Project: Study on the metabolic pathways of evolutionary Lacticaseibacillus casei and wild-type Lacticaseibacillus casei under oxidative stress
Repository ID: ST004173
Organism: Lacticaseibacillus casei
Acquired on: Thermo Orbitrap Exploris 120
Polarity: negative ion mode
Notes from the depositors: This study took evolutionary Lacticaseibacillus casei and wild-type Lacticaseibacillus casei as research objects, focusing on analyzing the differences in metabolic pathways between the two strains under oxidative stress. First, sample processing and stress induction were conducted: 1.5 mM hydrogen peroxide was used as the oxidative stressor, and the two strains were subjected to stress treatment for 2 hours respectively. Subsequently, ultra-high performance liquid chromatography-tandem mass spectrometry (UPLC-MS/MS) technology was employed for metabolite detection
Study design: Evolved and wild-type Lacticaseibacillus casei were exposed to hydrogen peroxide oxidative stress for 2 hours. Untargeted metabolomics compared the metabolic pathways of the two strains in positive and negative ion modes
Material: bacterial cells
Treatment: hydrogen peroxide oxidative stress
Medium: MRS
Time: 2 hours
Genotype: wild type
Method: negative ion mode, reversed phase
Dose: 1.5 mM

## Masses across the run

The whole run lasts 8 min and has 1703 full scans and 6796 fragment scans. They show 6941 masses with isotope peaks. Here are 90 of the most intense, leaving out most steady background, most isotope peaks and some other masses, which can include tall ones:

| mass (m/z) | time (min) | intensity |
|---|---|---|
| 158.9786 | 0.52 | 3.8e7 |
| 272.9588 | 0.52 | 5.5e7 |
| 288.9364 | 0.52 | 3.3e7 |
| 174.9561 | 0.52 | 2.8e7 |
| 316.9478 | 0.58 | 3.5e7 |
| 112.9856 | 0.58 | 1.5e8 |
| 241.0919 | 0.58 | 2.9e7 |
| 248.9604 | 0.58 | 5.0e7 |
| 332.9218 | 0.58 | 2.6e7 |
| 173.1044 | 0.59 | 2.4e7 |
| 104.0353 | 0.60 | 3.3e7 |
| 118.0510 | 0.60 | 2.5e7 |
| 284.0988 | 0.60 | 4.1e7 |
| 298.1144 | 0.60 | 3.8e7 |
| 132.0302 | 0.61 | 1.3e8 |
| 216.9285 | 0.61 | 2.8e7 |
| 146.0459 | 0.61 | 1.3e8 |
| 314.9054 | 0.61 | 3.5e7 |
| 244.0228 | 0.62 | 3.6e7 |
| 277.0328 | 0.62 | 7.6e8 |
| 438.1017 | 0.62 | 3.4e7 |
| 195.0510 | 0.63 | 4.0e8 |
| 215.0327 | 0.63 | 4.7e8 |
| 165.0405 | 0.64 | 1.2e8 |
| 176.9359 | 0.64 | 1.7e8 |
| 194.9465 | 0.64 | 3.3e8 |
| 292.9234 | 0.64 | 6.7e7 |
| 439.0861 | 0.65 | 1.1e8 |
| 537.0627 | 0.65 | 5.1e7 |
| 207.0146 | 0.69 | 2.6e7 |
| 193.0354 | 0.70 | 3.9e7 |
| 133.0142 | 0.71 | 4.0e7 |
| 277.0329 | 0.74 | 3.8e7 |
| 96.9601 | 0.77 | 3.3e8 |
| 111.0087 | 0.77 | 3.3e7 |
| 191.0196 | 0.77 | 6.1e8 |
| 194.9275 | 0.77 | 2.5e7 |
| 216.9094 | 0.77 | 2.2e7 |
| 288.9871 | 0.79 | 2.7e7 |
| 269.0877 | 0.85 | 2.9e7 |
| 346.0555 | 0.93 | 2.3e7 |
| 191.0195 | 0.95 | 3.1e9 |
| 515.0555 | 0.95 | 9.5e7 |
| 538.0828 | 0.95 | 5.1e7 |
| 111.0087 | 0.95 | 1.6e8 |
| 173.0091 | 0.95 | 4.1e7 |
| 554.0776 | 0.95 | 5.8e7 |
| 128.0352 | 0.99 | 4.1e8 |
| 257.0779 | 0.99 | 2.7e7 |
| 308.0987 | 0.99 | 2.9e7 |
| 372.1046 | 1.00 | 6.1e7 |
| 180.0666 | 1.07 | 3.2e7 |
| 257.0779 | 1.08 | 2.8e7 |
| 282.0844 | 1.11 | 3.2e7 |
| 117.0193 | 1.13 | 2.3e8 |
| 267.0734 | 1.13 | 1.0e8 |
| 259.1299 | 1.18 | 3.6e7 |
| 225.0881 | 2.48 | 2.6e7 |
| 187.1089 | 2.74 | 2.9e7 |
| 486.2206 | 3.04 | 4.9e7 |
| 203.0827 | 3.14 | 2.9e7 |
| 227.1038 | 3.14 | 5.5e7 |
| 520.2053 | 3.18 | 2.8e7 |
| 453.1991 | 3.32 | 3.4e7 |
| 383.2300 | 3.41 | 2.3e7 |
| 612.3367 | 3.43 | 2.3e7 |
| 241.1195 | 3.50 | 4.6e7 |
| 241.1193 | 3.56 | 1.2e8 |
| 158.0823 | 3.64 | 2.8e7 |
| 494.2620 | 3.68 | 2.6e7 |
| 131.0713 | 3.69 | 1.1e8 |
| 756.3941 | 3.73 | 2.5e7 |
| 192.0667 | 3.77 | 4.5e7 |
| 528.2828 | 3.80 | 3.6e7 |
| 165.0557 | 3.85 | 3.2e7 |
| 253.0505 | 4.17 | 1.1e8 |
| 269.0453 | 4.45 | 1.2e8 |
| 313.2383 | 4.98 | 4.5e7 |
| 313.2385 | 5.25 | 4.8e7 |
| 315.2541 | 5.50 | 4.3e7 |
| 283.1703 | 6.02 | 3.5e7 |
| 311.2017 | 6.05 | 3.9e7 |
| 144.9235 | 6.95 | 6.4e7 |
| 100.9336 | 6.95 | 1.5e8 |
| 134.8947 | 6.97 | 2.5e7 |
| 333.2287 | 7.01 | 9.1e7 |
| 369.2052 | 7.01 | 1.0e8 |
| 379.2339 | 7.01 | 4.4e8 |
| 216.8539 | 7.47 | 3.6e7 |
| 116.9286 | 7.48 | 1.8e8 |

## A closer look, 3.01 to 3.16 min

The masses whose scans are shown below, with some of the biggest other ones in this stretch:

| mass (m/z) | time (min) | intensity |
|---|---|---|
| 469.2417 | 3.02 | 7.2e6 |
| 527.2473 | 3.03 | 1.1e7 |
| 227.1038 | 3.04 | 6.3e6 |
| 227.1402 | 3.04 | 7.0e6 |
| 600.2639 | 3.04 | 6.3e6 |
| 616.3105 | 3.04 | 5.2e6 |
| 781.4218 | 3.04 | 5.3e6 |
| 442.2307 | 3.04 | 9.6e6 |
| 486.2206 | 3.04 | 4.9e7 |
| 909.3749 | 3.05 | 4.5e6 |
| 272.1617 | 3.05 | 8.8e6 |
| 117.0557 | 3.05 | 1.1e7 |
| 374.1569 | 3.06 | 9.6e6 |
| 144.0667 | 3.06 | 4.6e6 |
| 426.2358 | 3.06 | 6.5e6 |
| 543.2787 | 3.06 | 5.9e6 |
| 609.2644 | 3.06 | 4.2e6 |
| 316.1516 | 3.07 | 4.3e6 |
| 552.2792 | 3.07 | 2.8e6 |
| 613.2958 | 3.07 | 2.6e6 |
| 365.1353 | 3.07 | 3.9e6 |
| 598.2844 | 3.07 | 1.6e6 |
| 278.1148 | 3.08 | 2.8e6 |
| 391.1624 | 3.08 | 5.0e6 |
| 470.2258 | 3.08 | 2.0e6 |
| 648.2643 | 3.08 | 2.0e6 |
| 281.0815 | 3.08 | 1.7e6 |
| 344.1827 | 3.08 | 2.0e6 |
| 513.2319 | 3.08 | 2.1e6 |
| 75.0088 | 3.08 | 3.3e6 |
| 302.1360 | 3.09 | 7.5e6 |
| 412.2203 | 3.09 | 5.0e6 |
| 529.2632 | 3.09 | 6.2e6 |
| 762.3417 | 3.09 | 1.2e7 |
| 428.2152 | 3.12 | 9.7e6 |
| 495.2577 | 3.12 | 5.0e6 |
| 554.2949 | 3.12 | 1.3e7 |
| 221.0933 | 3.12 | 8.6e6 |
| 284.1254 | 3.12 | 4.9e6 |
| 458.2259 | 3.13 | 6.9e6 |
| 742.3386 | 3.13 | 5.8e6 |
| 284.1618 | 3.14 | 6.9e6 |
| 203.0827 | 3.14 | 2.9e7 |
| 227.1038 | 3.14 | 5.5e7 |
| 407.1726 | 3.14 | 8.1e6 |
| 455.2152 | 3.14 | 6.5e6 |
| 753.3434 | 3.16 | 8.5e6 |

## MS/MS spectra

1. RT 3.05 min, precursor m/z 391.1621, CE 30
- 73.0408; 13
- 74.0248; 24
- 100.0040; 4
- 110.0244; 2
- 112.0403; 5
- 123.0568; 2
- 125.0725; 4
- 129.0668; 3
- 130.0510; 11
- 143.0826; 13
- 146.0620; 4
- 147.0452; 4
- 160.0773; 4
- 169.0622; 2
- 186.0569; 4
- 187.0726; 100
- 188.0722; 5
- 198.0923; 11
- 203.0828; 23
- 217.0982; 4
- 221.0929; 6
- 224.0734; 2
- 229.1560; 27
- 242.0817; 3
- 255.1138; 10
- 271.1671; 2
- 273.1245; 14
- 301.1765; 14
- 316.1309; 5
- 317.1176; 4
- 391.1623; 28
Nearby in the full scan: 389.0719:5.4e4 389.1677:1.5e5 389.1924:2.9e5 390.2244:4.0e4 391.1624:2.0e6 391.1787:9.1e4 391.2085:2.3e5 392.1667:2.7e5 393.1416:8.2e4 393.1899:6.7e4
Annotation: Composition C18H23N4O6-; not identified further. Class: Carboxylic acids and derivatives.
Annotated peaks: 391.1623 = C18H23N4O6- (precursor); 316.1309 = C16H18N3O4- loss of C2H5NO2; 273.1245 = C15H17N2O3-; 255.1138 = C15H15N2O2-; 221.0929 = C11H13N2O3-; 217.0982 = C12H13N2O2-; 203.0828 = C11H11N2O2-; 198.0923 = C13H12NO-; 188.0722 = C11H10NO2-; 187.0726 = C7H11N2O4-; 146.0620 = C9H8NO-; 143.0826 = C6H11N2O2-; 130.0510 = C5H8NO3-; 125.0725 = C6H9N2O-; 112.0403 = C5H6NO2-; 100.0040 = C3H2NO3-; 74.0248 = C2H4NO2-; 73.0408 = C2H5N2O-

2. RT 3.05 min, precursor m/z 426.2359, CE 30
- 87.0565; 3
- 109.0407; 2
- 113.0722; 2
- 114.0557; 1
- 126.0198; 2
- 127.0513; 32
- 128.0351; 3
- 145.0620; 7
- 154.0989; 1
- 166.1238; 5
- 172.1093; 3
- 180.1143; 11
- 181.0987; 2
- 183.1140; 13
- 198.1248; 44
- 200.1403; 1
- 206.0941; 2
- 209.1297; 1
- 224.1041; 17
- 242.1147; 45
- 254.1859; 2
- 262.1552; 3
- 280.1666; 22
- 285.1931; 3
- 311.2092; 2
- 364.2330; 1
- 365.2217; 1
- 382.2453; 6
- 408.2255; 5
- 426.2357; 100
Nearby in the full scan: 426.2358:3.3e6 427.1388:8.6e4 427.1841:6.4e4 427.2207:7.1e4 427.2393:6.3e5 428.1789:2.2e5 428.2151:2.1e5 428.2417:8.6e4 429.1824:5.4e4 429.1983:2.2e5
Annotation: Likely formula C19H33N5O6 ([M-H]-, ion C19H32N5O6-). Class: Polypeptides.
Annotated peaks: 426.2357 = C19H32N5O6- (precursor); 408.2255 = C19H30N5O5- loss of H2O; 382.2453 = C18H32N5O4- loss of CO2; 285.1931 = C13H25N4O3-; 280.1666 = C14H22N3O3-; 262.1552 = C14H20N3O2-; 242.1147 = C10H16N3O4-; 224.1041 = C10H14N3O3-; 206.0941 = C10H12N3O2-; 198.1248 = C9H16N3O2-; 183.1140 = C9H15N2O2-; 180.1143 = C9H14N3O-; 172.1093 = C7H14N3O2-; 166.1238 = C10H16NO-; 145.0620 = C5H9N2O3-; 128.0351 = C5H6NO3-; 127.0513 = C5H7N2O2-; 113.0722 = C5H9N2O-; 87.0565 = C3H7N2O-

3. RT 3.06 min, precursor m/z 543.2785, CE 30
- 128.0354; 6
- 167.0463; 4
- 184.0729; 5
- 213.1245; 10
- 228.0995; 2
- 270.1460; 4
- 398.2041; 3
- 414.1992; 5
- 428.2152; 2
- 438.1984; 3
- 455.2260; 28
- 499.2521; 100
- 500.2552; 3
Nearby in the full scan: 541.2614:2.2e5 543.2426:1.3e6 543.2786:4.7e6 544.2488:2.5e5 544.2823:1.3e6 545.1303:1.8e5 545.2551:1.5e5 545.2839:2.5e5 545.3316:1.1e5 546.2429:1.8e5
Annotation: Likely formula C23H40N6O9 ([M-H]-, ion C23H39N6O9-). Class: Carboxylic acids and derivatives.
Possible structures for C23H40N6O9 [M-H]- (probability): CC(C)C(NC(=O)C1CCCN1C(=O)C(NC(=O)C(CCC(N)=O)NC(=O)C(N)C(C)O)C(C)O)C(=O)O (in silico), p=15%; not listed, p=85%
Annotated peaks: 499.2521 = C21H35N6O8- loss of C2H4O; 455.2260 = C19H31N6O7- loss of C4H8O2; 414.1992 = C17H28N5O7-; 213.1245 = C10H17N2O3-; 184.0729 = C7H10N3O3-; 128.0354 = C5H6NO3-

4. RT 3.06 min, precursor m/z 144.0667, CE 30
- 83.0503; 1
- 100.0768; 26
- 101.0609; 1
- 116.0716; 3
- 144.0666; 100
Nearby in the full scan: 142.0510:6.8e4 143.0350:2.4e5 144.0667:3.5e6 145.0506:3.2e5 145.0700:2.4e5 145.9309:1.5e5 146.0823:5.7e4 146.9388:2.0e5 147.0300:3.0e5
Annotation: Likely formula C6H11NO3 ([M-H]-, ion C6H10NO3-).
Possible structures for C6H11NO3 [M-H]- (probability): 2-formamido-3-methylbutanoic acid, CC(C)C(NC=O)C(=O)O, p=9%; 3-amino-4-methyl-2-oxopentanoic acid, CC(C)C(N)C(=O)C(=O)O, p=8%; not listed, p=83%
Annotated peaks: 144.0666 = C6H10NO3- (precursor); 116.0716 = C5H10NO2- loss of CO; 101.0609 = C5H9O2- loss of HNCO; 100.0768 = C5H10NO- loss of CO2

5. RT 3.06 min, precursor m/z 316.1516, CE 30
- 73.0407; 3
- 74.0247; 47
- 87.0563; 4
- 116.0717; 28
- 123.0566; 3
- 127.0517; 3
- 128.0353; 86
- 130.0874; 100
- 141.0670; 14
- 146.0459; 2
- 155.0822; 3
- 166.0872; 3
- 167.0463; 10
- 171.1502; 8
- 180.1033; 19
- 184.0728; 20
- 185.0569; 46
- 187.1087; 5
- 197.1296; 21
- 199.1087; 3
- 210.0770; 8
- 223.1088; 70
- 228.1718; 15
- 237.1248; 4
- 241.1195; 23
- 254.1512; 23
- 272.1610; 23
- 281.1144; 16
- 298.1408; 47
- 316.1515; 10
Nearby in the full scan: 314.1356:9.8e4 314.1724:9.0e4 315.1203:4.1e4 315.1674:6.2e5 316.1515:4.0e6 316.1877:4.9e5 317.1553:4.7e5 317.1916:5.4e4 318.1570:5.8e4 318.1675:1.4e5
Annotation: Likely formula C13H23N3O6 ([M-H]-, ion C13H22N3O6-).
Possible structures for C13H23N3O6 [M-H]- (probability): Gly-Glu-Leu, CC(C)CC(NC(=O)C(CCC(=O)O)NC(=O)CN)C(=O)O, p=7%; Gly-Glu-Ile, CCC(C)C(NC(=O)C(CCC(=O)O)NC(=O)CN)C(=O)O, p=7%; not listed, p=86%
Annotated peaks: 316.1515 = C13H22N3O6- (precursor); 298.1408 = C13H20N3O5- loss of H2O; 281.1144 = C13H17N2O5- loss of H2O + NH3; 272.1610 = C12H22N3O4- loss of CO2; 254.1512 = C12H20N3O3- loss of CH2O3; 241.1195 = C11H17N2O4- loss of C2H5NO2; 228.1718 = C11H22N3O2- loss of C2O4; 223.1088 = C11H15N2O3- loss of C2H7NO3; 210.0770 = C10H12NO4-; 197.1296 = C10H17N2O2-; 187.1087 = C8H15N2O3-; 185.0569 = C7H9N2O4-; 184.0728 = C7H10N3O3-; 180.1033 = C10H14NO2-; 171.1502 = C9H19N2O-; 167.0463 = C7H7N2O3-; 141.0670 = C6H9N2O2-; 130.0874 = C6H12NO2-; 128.0353 = C5H6NO3-; 116.0717 = C5H10NO2-; 87.0563 = C3H7N2O-; 74.0247 = C2H4NO2-

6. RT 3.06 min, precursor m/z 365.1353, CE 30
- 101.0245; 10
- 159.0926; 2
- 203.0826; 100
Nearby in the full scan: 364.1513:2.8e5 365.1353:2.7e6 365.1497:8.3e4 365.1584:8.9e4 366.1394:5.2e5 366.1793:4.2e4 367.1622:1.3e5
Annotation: Likely formula C17H22N2O7 ([M-H]-, ion C17H21N2O7-). Class: Carboxylic acids and derivatives.
Possible structures for C17H22N2O7 [M-H]- (probability): 1-beta-D-Glucopyranosyl-L-tryptophan, NC(Cc1cn(C2OC(CO)C(O)C(O)C2O)c2ccccc12)C(=O)O, p=7%; N-(1-Deoxy-1-fructosyl)tryptophan, O=C(O)C(Cc1c[nH]c2ccccc12)NCC1(O)OC(CO)C(O)C1O, p=5%; NC(Cc1c[nH]c2ccccc12)C(=O)OCC1OC(O)C(O)C(O)C1O, p=5%; NC(Cc1c[nH]c2ccccc12)C(=O)OCC1OC(O)(CO)C(O)C1O, p=3%; NC(Cc1c[nH]c2ccccc12)C(=O)OC1C(O)OC(CO)C(O)C1O, p=3%; not listed, p=77%
Annotated peaks: 203.0826 = C11H11N2O2-; 101.0245 = C4H5O3-

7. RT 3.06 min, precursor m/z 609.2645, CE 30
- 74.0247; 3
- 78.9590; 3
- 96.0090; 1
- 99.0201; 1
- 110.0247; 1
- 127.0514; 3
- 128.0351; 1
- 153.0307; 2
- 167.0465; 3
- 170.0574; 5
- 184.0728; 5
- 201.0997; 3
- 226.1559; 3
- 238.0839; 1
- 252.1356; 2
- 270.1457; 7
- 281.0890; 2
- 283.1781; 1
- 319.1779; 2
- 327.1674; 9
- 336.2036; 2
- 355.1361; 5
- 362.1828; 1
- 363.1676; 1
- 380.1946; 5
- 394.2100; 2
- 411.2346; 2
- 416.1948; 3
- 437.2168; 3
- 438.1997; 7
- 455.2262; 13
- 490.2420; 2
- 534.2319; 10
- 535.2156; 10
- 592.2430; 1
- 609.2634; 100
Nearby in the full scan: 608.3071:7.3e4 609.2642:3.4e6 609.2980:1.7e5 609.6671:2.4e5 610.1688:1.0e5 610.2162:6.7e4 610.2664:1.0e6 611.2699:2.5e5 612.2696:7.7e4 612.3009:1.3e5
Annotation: Losses from the precursor: C2H5NO2 to 534.2319. Small ions: 170.0574 C6H8N3O3-, 153.0307 C6H5N2O3-, 128.0351 C5H6NO3-, 127.0514 C5H7N2O2-, 110.0247 C5H4NO2-, 99.0201 C3H3N2O2-, 96.0090 C4H2NO2-, 74.0247 C2H4NO2-. Possible markers: 74.0247 (glycinate). Tentative formulas, best first: C24H41N4O14-, score 0.13.

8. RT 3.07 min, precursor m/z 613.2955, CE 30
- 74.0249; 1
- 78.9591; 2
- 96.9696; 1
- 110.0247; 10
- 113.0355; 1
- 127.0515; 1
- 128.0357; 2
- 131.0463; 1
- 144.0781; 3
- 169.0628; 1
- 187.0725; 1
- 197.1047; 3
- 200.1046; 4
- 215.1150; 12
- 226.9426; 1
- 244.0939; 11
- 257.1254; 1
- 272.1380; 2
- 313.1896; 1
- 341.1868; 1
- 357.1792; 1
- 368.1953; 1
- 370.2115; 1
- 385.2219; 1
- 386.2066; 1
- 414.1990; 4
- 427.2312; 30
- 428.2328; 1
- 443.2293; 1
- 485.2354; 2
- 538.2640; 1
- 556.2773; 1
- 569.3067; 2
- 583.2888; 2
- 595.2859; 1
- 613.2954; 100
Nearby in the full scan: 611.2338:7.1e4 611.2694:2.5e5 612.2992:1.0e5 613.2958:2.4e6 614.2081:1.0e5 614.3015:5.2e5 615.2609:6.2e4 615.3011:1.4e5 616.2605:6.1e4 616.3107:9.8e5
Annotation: Likely formula C25H42N8O10 ([M-H]-, ion C25H41N8O10-).
Annotated peaks: 613.2954 = C25H41N8O10- (precursor); 569.3067 = C24H41N8O8- loss of CO2; 485.2354 = C20H33N6O8-; 427.2312 = C18H31N6O6-; 414.1990 = C17H28N5O7-; 357.1792 = C16H21N8O2-; 244.0939 = C9H14N3O5-; 215.1150 = C8H15N4O3-; 200.1046 = C8H14N3O3-; 197.1047 = C8H13N4O2-; 187.0725 = C7H11N2O4-; 144.0781 = C5H10N3O2-; 128.0357 = C5H6NO3-; 110.0247 = C5H4NO2-; 74.0249 = C2H4NO2-

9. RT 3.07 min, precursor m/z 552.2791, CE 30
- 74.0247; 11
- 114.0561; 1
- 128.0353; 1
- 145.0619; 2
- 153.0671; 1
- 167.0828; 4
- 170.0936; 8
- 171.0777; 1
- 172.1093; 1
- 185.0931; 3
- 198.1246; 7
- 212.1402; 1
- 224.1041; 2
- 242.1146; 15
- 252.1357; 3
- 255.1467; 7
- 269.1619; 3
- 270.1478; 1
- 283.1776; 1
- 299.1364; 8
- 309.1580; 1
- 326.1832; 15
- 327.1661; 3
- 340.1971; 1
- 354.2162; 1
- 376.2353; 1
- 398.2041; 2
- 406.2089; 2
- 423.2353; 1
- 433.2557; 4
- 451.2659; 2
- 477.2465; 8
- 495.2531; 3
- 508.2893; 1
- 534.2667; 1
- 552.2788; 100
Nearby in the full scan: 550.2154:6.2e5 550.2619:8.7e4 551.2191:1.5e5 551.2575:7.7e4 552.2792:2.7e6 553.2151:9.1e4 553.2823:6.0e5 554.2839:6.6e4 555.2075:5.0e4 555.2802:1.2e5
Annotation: Likely formula C24H39N7O8 ([M-H]-, ion C24H38N7O8-). Class: Polypeptides.
Possible structures for C24H39N7O8 [M-H]- (probability): CC(NC(=O)C1CCCN1C(=O)CNC(=O)C(NC(=O)C1CCCN1C(=O)CN)C(C)C)C(=O)NCC(=O)O (in silico), p=21%; not listed, p=79%
Annotated peaks: 552.2788 = C24H38N7O8- (precursor); 534.2667 = C24H36N7O7- loss of H2O; 508.2893 = C23H38N7O6- loss of CO2; 477.2465 = C22H33N6O6- loss of C2H5NO2; 423.2353 = C19H31N6O5-; 406.2089 = C19H28N5O5-; 398.2041 = C17H28N5O6-; 376.2353 = C19H30N5O3-; 340.1971 = C14H30NO8-; 327.1661 = C12H21N7O4-•; 326.1832 = C14H24N5O4-; 299.1364 = C12H19N4O5-; 283.1776 = C13H23N4O3-; 270.1478 = C13H16N7-; 269.1619 = C12H21N4O3-; 255.1467 = C11H19N4O3-; 252.1357 = C12H18N3O3-; 242.1146 = C10H16N3O4-; 224.1041 = C10H14N3O3-; 212.1402 = C10H18N3O2-; 198.1246 = C9H16N3O2-; 185.0931 = C8H13N2O3-; 172.1093 = C7H14N3O2-; 171.0777 = C7H11N2O3-; 170.0936 = C7H12N3O2-; 167.0828 = C8H11N2O2-; 153.0671 = C7H9N2O2-; 145.0619 = C5H9N2O3-; 128.0353 = C5H6NO3-; 114.0561 = C5H8NO2-; 74.0247 = C2H4NO2-

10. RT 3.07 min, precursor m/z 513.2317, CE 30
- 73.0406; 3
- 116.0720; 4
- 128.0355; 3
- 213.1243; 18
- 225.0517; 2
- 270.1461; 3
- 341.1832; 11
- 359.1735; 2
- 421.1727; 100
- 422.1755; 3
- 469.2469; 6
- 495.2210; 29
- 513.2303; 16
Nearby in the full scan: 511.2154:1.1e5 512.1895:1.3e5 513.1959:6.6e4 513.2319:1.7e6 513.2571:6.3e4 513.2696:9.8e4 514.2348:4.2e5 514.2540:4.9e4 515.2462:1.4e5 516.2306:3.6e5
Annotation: Likely formula C21H34N6O9 ([M-H]-, ion C21H33N6O9-). Class: Polypeptides.
Annotated peaks: 513.2303 = C21H33N6O9- (precursor); 495.2210 = C21H31N6O8- loss of H2O; 421.1727 = C19H25N4O7- loss of C2H8N2O2; 341.1832 = C15H25N4O5-; 213.1243 = C10H17N2O3-; 116.0720 = C5H10NO2-

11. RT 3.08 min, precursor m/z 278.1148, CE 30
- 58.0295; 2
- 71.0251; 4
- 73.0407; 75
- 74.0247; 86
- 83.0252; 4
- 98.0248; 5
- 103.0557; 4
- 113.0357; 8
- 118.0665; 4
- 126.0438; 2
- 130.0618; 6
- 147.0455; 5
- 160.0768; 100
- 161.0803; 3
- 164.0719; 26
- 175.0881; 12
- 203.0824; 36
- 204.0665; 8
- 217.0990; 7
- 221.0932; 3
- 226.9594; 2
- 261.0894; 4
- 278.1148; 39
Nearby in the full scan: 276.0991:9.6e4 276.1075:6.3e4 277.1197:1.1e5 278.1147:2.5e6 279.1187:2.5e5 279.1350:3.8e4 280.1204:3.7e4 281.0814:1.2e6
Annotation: Composition C13H16N3O4-; not identified further. Class: Carboxylic acids and derivatives.
Annotated peaks: 278.1148 = C13H16N3O4- (precursor); 217.0990 = C12H13N2O2- loss of CH3NO2; 204.0665 = C11H10NO3- loss of C2H6N2O; 203.0824 = C11H11N2O2- loss of C2H5NO2; 175.0881 = C10H11N2O-; 164.0719 = C9H10NO2-; 160.0768 = C10H10NO-; 147.0455 = C9H7O2-; 130.0618 = C4H8N3O2-; 113.0357 = C4H5N2O2-; 103.0557 = C8H7-; 98.0248 = C4H4NO2-; 83.0252 = C3H3N2O-; 74.0247 = C2H4NO2-; 73.0407 = C2H5N2O-; 71.0251 = C2H3N2O-

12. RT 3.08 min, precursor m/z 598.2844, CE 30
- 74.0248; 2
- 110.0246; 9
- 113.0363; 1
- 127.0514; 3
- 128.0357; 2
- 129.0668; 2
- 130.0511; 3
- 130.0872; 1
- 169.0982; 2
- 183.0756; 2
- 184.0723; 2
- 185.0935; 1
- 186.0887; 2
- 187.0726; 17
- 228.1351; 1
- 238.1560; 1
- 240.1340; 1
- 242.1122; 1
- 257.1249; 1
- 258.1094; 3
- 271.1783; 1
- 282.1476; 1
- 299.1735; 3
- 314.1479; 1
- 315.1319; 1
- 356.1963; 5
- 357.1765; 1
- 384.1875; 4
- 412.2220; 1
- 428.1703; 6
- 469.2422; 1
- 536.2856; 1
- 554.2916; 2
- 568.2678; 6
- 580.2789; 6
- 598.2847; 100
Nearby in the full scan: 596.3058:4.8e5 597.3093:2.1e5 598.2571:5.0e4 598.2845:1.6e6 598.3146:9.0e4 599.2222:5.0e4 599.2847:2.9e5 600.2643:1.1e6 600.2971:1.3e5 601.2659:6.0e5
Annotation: Comes out with scan 9, and together they fit one molecule, C24H39N7O8, as [M-H]- there and [M+HCOO]- here. So this ion is probably C25H40N7O10-.
Annotated peaks: 598.2847 = C25H40N7O10- (precursor); 469.2422 = C20H33N6O7-; 384.1875 = C15H30NO10-; 357.1765 = C14H29O10-; 315.1319 = C12H19N4O6-; 314.1479 = C12H20N5O5-; 299.1735 = C15H25NO5-•; 282.1476 = C14H16N7-; 271.1783 = C12H23N4O3-; 258.1094 = C10H16N3O5-; 238.1560 = C12H20N3O2-; 228.1351 = C10H18N3O3-; 187.0726 = C7H11N2O4-; 186.0887 = C7H12N3O3-; 185.0935 = C8H13N2O3-; 184.0723 = C7H10N3O3-; 169.0982 = C8H13N2O2-; 130.0872 = C6H12NO2-; 130.0511 = C5H8NO3-; 129.0668 = C5H9N2O2-; 128.0357 = C5H6NO3-; 127.0514 = C5H7N2O2-; 113.0363 = C4H5N2O2-; 110.0246 = C5H4NO2-; 74.0248 = C2H4NO2-

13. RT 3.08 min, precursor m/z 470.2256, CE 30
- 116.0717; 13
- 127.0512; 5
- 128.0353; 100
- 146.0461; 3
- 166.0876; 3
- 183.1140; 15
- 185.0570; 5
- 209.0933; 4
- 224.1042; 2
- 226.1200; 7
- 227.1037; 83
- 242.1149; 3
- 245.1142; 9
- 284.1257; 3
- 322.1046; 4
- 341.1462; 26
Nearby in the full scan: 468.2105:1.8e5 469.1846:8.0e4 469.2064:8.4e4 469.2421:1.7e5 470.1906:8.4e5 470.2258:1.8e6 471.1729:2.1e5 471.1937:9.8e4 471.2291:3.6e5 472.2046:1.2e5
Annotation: Likely formula C20H33N5O8 ([M-H]-, ion C20H32N5O8-).
Annotated peaks: 341.1462 = C14H21N4O6-; 245.1142 = C10H17N2O5-; 227.1037 = C10H15N2O4-; 226.1200 = C10H16N3O3-; 185.0570 = C7H9N2O4-; 183.1140 = C9H15N2O2-; 128.0353 = C5H6NO3-; 127.0512 = C5H7N2O2-; 116.0717 = C5H10NO2-

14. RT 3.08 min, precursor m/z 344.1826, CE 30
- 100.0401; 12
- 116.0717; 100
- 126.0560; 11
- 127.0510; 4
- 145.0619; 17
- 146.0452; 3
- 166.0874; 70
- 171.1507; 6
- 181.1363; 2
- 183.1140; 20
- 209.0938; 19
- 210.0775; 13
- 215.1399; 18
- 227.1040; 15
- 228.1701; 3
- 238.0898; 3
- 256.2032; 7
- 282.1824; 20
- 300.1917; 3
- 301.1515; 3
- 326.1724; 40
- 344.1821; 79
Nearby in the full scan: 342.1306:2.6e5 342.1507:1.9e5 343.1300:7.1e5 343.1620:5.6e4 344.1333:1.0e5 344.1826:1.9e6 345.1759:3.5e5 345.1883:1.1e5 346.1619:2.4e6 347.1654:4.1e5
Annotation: Likely formula C15H27N3O6 ([M-H]-, ion C15H26N3O6-). Class: Polypeptides.
Possible structures for C15H27N3O6 [M-H]- (probability): Glu-Val-Val, CC(C)C(NC(=O)C(NC(=O)C(N)CCC(=O)O)C(C)C)C(=O)O, p=50%; not listed, p=50%
Annotated peaks: 344.1821 = C15H26N3O6- (precursor); 326.1724 = C15H24N3O5- loss of H2O; 282.1824 = C14H24N3O3- loss of CH2O3; 256.2032 = C13H26N3O2- loss of C2O4; 227.1040 = C10H15N2O4-; 215.1399 = C10H19N2O3-; 210.0775 = C10H12NO4-; 209.0938 = C10H13N2O3-; 183.1140 = C9H15N2O2-; 171.1507 = C9H19N2O-; 166.0874 = C9H12NO2-; 145.0619 = C5H9N2O3-; 127.0510 = C5H7N2O2-; 126.0560 = C6H8NO2-; 116.0717 = C5H10NO2-; 100.0401 = C4H6NO2-

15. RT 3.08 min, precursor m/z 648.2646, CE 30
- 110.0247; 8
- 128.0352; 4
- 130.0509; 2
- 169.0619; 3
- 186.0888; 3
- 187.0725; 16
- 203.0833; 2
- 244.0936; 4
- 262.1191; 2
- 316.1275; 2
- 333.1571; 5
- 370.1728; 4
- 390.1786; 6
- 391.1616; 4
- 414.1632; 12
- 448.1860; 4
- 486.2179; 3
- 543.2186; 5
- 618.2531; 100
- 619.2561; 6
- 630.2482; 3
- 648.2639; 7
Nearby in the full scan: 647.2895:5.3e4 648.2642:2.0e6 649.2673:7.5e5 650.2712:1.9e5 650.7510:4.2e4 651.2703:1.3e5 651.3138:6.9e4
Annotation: Likely formula C28H39N7O11 ([M-H]-, ion C28H38N7O11-).
Annotated peaks: 648.2639 = C28H38N7O11- (precursor); 618.2531 = C27H36N7O10- loss of CH2O; 414.1632 = C16H24N5O8-; 390.1786 = C18H24N5O5-; 333.1571 = C16H21N4O4-; 244.0936 = C9H14N3O5-; 187.0725 = C7H11N2O4-; 110.0247 = C5H4NO2-

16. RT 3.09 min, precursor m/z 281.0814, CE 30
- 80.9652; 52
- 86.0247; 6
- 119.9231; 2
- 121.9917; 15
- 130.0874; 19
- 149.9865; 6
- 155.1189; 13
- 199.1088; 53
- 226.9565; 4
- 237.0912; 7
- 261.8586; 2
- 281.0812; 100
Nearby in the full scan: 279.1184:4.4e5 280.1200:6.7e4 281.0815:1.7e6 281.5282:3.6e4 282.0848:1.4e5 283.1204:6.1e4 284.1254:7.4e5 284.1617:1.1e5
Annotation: Likely formula C9H18N2O6S ([M-H]-, ion C9H17N2O6S-). Class: Carboxylic acids and derivatives.
Possible structures for C9H18N2O6S [M-H]- (probability): 2-[(2-amino-3-sulfopropanoyl)amino]-3-methylpentanoic acid, CCC(C)C(NC(=O)C(N)CS(=O)(=O)O)C(=O)O, p=26%; CC(C)CC(NC(=O)C(N)CS(=O)(=O)O)C(=O)O (in silico), p=8%; not listed, p=66%
Annotated peaks: 281.0812 = C9H17N2O6S- (precursor); 237.0912 = C8H17N2O4S- loss of CO2; 199.1088 = C9H15N2O3- loss of H2O3S; 155.1189 = C8H15N2O-; 149.9865 = C3H4NO4S-; 130.0874 = C6H12NO2-; 121.9917 = C2H4NO3S-; 86.0247 = C3H4NO2-; 80.9652 = HO3S-

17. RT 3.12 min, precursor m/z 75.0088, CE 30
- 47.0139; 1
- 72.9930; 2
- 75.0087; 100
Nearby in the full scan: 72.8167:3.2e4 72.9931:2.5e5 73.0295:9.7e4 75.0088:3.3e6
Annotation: Composition C2H3O3-; not identified further. Possibly formed in the source.

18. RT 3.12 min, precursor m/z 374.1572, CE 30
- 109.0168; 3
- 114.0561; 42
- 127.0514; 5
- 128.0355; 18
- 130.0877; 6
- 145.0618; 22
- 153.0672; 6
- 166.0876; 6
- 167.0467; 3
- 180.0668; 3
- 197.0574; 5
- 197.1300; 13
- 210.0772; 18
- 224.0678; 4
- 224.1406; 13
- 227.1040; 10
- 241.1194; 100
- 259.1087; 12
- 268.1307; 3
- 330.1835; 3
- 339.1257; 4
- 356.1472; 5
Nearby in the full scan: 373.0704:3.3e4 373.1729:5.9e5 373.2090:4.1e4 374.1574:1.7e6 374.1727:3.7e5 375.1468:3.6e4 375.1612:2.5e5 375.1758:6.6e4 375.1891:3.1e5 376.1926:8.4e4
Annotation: Likely formula C15H25N3O8 ([M-H]-, ion C15H24N3O8-).
Annotated peaks: 356.1472 = C15H22N3O7- loss of H2O; 259.1087 = C14H15N2O3-; 241.1194 = C11H17N2O4-; 227.1040 = C10H15N2O4-; 224.1406 = C11H18N3O2-; 210.0772 = C10H12NO4-; 197.1300 = C10H17N2O2-; 197.0574 = C8H9N2O4-; 166.0876 = C9H12NO2-; 153.0672 = C7H9N2O2-; 145.0618 = C5H9N2O3-; 130.0877 = C6H12NO2-; 128.0355 = C5H6NO3-; 127.0514 = C5H7N2O2-; 114.0561 = C5H8NO2-

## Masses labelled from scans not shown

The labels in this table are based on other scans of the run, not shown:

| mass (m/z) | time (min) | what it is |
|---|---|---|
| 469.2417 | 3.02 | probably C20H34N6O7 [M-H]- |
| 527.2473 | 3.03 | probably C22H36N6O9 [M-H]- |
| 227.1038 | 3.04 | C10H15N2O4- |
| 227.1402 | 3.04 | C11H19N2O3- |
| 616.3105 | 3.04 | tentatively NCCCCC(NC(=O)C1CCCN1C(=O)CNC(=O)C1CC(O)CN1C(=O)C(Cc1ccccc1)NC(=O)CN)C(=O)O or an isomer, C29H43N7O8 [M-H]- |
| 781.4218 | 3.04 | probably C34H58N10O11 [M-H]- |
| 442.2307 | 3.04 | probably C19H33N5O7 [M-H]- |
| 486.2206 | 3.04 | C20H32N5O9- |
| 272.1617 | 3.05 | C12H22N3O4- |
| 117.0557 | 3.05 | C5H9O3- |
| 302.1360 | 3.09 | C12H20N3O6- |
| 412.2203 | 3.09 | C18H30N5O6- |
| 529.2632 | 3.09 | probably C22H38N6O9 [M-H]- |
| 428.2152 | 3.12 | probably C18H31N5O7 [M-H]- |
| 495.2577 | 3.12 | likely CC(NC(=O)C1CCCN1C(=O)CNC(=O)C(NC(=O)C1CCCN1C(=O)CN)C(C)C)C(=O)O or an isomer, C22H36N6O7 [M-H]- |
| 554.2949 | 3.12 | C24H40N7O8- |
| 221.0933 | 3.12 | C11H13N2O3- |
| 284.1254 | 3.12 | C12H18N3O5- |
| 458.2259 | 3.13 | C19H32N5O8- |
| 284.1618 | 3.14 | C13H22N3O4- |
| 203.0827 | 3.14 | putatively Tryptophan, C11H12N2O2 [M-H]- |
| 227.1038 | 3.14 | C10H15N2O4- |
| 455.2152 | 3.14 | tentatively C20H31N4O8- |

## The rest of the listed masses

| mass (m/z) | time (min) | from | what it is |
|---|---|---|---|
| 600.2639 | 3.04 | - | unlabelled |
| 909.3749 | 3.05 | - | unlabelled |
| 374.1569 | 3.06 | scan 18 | probably C15H25N3O8 [M-H]- |
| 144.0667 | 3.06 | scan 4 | probably C6H11NO3 [M-H]- |
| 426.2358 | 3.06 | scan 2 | probably C19H33N5O6 [M-H]- |
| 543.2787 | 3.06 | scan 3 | probably C23H40N6O9 [M-H]- |
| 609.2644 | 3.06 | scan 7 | unlabelled |
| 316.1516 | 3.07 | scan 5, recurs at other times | probably C13H23N3O6 [M-H]- (perhaps background, or a peak's tail) |
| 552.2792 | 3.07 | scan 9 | probably C24H39N7O8 [M-H]- |
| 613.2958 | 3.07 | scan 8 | probably C25H42N8O10 [M-H]- |
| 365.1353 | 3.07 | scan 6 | probably C17H22N2O7 [M-H]- |
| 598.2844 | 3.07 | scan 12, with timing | probably [M+HCOO]- of the molecule that gives 552.2792 (C24H39N7O8) |
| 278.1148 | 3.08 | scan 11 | C13H16N3O4- |
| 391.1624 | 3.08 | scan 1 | C18H23N4O6- |
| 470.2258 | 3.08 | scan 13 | probably C20H33N5O8 [M-H]- |
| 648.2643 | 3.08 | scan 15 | probably C28H39N7O11 [M-H]- |
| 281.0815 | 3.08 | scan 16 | probably C9H18N2O6S [M-H]- |
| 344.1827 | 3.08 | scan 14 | probably C15H27N3O6 [M-H]- |
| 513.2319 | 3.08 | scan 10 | probably C21H34N6O9 [M-H]- |
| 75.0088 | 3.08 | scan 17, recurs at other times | probably C2H3O3- (perhaps background, or a peak's tail) |
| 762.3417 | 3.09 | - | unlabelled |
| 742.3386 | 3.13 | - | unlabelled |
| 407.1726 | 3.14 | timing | probably [2M-H]- of the molecule that gives 203.0827 (putatively Tryptophan) |
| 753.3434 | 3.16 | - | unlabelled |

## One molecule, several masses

- At 3.07 min, 2 masses probably come from one molecule, C24H39N7O8: 552.2792 [M-H]- and 598.2844 [M+HCOO]-.
- At 3.14 min, 2 masses probably come from one molecule, putatively Tryptophan (C11H12N2O2): 203.0827 [M-H]- and 407.1726 [2M-H]-.